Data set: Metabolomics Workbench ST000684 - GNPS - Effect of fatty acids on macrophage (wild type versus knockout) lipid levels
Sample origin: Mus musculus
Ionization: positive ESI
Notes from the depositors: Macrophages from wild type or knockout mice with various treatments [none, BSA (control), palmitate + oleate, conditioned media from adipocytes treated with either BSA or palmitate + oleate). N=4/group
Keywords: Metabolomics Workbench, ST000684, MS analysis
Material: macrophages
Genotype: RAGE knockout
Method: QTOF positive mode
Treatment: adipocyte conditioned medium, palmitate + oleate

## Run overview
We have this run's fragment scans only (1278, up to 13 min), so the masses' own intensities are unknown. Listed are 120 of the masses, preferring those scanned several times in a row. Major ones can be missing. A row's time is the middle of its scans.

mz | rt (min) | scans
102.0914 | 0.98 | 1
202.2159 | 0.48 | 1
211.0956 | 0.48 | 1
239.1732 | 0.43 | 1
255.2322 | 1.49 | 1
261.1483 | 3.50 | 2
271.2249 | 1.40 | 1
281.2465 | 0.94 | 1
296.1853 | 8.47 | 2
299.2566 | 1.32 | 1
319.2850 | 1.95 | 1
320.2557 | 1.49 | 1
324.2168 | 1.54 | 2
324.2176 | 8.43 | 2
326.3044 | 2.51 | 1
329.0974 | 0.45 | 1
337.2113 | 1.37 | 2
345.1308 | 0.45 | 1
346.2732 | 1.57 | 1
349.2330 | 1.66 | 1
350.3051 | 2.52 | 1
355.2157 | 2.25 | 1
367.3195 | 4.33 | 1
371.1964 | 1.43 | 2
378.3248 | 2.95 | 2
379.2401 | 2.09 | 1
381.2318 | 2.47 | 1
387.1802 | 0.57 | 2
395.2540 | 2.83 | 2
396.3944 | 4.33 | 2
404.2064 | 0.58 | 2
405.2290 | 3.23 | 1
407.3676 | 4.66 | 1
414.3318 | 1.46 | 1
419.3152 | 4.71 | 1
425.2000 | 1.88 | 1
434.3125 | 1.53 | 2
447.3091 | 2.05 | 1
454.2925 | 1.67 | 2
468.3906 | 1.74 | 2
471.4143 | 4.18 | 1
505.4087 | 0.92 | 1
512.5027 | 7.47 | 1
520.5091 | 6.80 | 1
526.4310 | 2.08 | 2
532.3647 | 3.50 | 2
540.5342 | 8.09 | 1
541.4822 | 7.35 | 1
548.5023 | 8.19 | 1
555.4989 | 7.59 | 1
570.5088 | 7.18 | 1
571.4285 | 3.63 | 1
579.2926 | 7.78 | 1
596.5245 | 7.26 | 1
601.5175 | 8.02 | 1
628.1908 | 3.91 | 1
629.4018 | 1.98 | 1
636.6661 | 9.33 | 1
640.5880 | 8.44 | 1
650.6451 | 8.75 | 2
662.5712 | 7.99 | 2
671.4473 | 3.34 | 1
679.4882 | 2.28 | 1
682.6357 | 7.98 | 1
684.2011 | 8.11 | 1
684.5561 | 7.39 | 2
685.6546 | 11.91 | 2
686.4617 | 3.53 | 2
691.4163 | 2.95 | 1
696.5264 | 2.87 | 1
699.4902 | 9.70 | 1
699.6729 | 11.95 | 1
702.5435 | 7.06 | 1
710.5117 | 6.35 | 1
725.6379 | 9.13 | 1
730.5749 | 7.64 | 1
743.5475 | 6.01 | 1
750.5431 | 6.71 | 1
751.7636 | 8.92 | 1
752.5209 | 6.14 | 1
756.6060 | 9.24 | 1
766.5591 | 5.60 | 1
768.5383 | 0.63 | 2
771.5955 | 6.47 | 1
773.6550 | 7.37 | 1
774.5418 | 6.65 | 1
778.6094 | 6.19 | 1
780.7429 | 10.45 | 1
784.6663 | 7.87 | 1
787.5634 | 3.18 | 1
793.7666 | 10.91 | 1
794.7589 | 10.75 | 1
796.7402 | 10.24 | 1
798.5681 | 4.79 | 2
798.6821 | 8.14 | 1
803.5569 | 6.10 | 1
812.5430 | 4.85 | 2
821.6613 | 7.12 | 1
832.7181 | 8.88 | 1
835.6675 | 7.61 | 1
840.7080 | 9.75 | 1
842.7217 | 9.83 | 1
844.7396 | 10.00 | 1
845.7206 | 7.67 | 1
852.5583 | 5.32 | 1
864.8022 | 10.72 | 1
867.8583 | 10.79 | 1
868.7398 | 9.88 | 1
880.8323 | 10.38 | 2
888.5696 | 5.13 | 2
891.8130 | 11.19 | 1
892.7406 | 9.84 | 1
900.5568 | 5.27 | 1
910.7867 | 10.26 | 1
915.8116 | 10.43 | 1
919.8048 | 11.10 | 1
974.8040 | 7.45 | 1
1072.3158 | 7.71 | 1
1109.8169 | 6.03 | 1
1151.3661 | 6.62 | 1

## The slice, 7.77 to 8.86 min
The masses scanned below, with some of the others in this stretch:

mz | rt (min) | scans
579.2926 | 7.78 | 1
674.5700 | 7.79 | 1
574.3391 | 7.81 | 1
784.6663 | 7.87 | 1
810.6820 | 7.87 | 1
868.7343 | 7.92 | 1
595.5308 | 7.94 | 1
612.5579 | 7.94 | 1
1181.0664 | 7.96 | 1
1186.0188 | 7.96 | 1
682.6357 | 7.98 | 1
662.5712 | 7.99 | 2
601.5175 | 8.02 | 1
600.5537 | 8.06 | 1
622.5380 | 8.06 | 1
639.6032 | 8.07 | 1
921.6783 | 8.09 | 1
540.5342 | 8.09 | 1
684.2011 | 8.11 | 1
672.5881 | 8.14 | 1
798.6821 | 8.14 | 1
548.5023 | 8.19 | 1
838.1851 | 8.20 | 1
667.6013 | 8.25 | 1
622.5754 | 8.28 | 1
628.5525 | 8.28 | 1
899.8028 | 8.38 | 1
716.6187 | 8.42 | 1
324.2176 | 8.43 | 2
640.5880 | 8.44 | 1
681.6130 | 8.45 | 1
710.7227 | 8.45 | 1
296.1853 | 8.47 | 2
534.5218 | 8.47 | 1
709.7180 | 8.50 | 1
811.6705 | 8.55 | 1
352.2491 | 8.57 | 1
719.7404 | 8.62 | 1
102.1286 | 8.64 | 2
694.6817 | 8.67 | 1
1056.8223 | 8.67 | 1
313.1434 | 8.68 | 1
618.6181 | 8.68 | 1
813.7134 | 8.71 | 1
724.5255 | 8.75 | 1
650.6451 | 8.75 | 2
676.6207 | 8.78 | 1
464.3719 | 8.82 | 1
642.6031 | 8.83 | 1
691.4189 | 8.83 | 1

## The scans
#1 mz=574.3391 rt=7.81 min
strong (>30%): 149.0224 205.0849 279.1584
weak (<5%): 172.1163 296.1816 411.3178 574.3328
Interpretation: Ranked ion formulas (unconfirmed): C32H48NO8+ 0.39.

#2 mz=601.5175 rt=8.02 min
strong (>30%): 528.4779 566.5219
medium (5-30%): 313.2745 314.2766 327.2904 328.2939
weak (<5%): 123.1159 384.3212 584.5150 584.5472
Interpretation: Ion formula C37H70NaO4+; adduct and structure open. Another ion of the same compound would help confirm this.

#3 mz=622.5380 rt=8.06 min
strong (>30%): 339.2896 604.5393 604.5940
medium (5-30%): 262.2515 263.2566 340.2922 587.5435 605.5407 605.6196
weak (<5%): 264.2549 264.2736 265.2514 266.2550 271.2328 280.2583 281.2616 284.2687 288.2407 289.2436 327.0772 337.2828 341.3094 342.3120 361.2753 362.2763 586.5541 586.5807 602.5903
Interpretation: Ion formula C36H73NNaO5+; adduct and structure open. Another ion of the same compound would help confirm this.

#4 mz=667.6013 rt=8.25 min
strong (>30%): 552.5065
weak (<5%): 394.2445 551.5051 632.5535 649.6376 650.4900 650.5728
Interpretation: Reads as inorganic or metal-containing ion.

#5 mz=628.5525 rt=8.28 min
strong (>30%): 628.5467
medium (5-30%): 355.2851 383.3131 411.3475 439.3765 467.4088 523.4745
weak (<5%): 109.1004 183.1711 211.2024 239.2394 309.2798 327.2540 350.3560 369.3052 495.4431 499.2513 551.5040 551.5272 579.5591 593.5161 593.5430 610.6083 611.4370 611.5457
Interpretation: Ion formula C37H74NO6+; adduct and structure open.
Fragment ions: 628.5467 C37H74NO6+ (precursor) | 551.5040 C35H67O4+ loss of C2H7NO2 | 523.4745 C36H61NO+• | 467.4088 C29H55O4+ | 439.3765 C27H51O4+ | 411.3475 C25H47O4+ | 355.2851 C21H39O4+ | 309.2798 C20H37O2+

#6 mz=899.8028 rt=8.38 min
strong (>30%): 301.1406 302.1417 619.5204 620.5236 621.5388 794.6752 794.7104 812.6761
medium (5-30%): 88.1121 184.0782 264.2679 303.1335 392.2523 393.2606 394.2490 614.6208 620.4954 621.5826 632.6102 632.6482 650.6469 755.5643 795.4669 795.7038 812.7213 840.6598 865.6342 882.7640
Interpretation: Tentative composition C53H107N2O8+.
Fragment ions: 795.7038 C49H95O7+ | 650.6469 C42H84NO3+ | 621.5826 C40H77O4+ | 621.5388 C34H73N2O7+ | 393.2606 C18H37N2O7+ | 301.1406 C13H21N2O6+ | 264.2679 C18H34N+ | 88.1121 C5H14N+

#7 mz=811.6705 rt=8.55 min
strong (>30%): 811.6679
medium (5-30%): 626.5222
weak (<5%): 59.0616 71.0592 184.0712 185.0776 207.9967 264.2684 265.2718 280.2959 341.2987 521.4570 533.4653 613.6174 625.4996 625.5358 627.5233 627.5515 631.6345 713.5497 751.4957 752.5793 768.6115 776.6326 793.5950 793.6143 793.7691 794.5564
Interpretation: Tentative composition C47H92N2O6P+.

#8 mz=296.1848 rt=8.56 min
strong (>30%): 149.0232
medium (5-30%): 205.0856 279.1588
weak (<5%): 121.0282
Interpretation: [M+NH4]+ of C16H22O4; probably Dibutyl phthalate, CCCCOC(=O)c1ccccc1C(=O)OCCCC or a near isomer.
Fragment ions: 279.1588 C16H23O4+ loss of NH3 | 149.0232 C8H5O3+
Structure candidates for C16H22O4 [M+NH4]+, most likely first: Dibutyl phthalate, CCCCOC(=O)c1ccccc1C(=O)OCCCC, p=0.45 | Diisobutyl phthalate, CC(C)COC(=O)c1ccccc1C(=O)OCC(C)C, p=0.03 | not listed, p=0.52

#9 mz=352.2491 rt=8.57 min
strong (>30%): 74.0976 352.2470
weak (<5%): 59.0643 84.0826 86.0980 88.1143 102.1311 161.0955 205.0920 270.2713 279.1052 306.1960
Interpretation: Ion formula C20H34NO4+; adduct and structure open. A better scan would help confirm this.

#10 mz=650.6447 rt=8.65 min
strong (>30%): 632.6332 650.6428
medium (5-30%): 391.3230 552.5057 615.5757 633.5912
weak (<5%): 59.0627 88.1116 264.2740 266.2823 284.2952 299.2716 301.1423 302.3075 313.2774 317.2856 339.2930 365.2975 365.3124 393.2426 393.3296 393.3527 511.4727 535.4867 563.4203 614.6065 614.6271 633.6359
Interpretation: Likely formula C42H83NO3 ([M+H]+, ion C42H84NO3+). Likely class: Sphingolipids.
Fragment ions: 650.6428 C42H84NO3+ (precursor) | 632.6332 C42H82NO2+ loss of H2O | 284.2952 C18H38NO+

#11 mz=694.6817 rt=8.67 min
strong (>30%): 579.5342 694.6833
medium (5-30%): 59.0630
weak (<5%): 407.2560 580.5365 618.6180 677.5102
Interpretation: Reads as inorganic or metal-containing ion.

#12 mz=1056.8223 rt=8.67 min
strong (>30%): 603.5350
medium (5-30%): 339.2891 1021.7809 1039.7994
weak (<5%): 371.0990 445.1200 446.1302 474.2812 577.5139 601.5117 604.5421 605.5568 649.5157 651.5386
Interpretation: Tentative composition C60H115NO11P+.
Fragment ions: 1021.7809 C60H110O10P+ loss of H2O + NH3 | 603.5350 C39H71O4+ | 339.2891 C21H39O3+
Structure candidates for C60H111O11P [M+NH4]+, most likely first: CCCCCCCCC=CCCCCCCCC(=O)OCC(O)COP(=O)(O)OCC(COC(=O)CCCCCCCC=CCCCCCCCC)OC(=O)CCCCCCCC=CCCCCCCCC, p=0.10 | CCCCCCCCC=CCCCCCCCC(=O)OCC(COP(=O)(O)OCC(CO)OC(=O)CCCCCCCC=CCCCCCCCC)OC(=O)CCCCCCCC=CCCCCCCCC, p=0.06 | not listed, p=0.84

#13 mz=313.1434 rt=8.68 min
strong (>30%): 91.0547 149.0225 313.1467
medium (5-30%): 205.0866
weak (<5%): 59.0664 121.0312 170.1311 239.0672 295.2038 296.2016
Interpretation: [M+H]+ of C19H20O4; probably Benzyl butyl phthalate, CCCCOC(=O)c1ccccc1C(=O)OCc1ccccc1 or a near isomer.
Fragment ions: 313.1467 C19H21O4+ (precursor) | 205.0866 C12H13O3+ | 149.0225 C8H5O3+ | 91.0547 C7H7+
Structure candidates for C19H20O4 [M+H]+, most likely first: Benzyl butyl phthalate, CCCCOC(=O)c1ccccc1C(=O)OCc1ccccc1, p=0.45 | not listed, p=0.55

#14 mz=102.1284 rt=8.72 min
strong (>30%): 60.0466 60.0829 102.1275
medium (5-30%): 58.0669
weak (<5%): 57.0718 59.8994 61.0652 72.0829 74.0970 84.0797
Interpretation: Tentative composition C6H16N+.

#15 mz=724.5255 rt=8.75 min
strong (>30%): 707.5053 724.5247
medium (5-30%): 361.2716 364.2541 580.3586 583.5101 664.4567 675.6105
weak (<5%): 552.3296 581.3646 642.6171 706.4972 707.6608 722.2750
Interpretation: Tentative composition C41H75NO7P+. A better scan would help confirm this.

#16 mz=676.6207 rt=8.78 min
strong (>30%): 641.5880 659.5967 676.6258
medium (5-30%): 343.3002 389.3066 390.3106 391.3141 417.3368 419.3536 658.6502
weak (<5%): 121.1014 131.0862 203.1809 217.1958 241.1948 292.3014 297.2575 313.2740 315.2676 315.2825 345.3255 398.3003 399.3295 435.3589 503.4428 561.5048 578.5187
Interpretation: Tentative composition C43H82NO4+.
Fragment ions: 676.6258 C43H82NO4+ (precursor) | 659.5967 C43H79O4+ loss of NH3 | 641.5880 C43H77O3+ loss of H2O + NH3 | 419.3536 C27H47O3+ | 343.3002 C24H39O+

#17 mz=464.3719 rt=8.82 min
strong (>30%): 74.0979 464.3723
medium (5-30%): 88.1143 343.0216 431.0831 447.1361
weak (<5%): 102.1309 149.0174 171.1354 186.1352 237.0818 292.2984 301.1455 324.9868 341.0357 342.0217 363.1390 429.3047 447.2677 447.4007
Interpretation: Tentative composition C28H50NO4+. A better scan would help confirm this.

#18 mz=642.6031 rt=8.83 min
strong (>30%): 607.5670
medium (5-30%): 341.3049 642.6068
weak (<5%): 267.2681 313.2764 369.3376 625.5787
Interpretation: Tentative composition C39H80NO5+.
Fragment ions: 642.6068 C39H80NO5+ (precursor) | 607.5670 C39H75O4+ loss of H2O + NH3 | 341.3049 C21H41O3+

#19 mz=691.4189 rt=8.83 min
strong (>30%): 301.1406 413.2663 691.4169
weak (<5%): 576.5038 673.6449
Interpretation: Tentative composition C40H60NaO8+. A better scan would help confirm this.
Fragment ions: 691.4169 C40H60NaO8+ (precursor) | 301.1406 C16H22NaO4+

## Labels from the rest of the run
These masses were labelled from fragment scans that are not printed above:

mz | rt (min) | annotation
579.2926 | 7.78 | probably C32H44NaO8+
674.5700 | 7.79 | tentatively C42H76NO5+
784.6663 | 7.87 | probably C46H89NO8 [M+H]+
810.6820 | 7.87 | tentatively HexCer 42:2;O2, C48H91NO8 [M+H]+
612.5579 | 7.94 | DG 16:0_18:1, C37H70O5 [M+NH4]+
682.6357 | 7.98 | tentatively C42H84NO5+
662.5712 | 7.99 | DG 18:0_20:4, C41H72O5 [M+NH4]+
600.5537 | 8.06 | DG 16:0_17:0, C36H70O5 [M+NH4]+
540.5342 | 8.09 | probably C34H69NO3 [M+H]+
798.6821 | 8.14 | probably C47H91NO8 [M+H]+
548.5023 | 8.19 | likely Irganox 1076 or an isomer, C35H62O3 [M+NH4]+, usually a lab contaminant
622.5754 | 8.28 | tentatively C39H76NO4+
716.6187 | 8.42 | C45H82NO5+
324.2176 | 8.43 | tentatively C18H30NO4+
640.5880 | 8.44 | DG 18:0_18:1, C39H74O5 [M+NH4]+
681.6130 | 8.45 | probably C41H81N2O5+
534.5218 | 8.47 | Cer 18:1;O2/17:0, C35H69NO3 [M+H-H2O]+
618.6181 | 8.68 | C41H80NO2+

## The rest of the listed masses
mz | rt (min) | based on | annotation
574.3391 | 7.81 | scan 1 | unknown
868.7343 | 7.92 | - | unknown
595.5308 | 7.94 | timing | probably [M+H]+ of the molecule that gives 612.5579 (DG 16:0_18:1)
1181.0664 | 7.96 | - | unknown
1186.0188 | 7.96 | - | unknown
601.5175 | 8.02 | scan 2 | probably C37H70NaO4+
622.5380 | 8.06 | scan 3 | probably C36H73NNaO5+
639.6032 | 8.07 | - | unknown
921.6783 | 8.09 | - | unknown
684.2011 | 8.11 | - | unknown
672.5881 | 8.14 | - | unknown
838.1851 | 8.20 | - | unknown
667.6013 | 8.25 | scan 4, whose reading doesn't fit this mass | unknown
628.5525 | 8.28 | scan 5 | C37H74NO6+
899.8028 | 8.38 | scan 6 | tentatively C53H107N2O8+
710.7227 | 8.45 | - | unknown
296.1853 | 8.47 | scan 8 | likely Dibutyl phthalate or an isomer, C16H22O4 [M+NH4]+, usually a lab contaminant
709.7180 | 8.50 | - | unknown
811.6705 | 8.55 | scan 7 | tentatively C47H92N2O6P+
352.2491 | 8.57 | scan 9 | probably C20H34NO4+
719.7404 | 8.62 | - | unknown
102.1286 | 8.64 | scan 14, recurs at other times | tentatively C6H16N+ (perhaps background, or a peak's tail)
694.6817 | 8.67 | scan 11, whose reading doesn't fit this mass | unknown
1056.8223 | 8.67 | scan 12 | tentatively C60H115NO11P+
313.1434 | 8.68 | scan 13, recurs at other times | likely Benzyl butyl phthalate or an isomer, C19H20O4 [M+H]+, usually a lab contaminant (perhaps background, or a peak's tail)
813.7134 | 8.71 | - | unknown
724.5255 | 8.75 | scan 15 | tentatively C41H75NO7P+
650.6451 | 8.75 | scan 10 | probably C42H83NO3 [M+H]+
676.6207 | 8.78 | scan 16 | tentatively C43H82NO4+
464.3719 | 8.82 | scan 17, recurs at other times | tentatively C28H50NO4+ (perhaps background, or a peak's tail)
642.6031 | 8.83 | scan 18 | tentatively C39H80NO5+
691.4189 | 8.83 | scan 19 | tentatively C40H60NaO8+

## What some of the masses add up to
- At 7.94 min, 2 masses probably come from one molecule, DG 16:0_18:1 (C37H70O5): 612.5579 [M+NH4]+ and 595.5308 [M+H]+.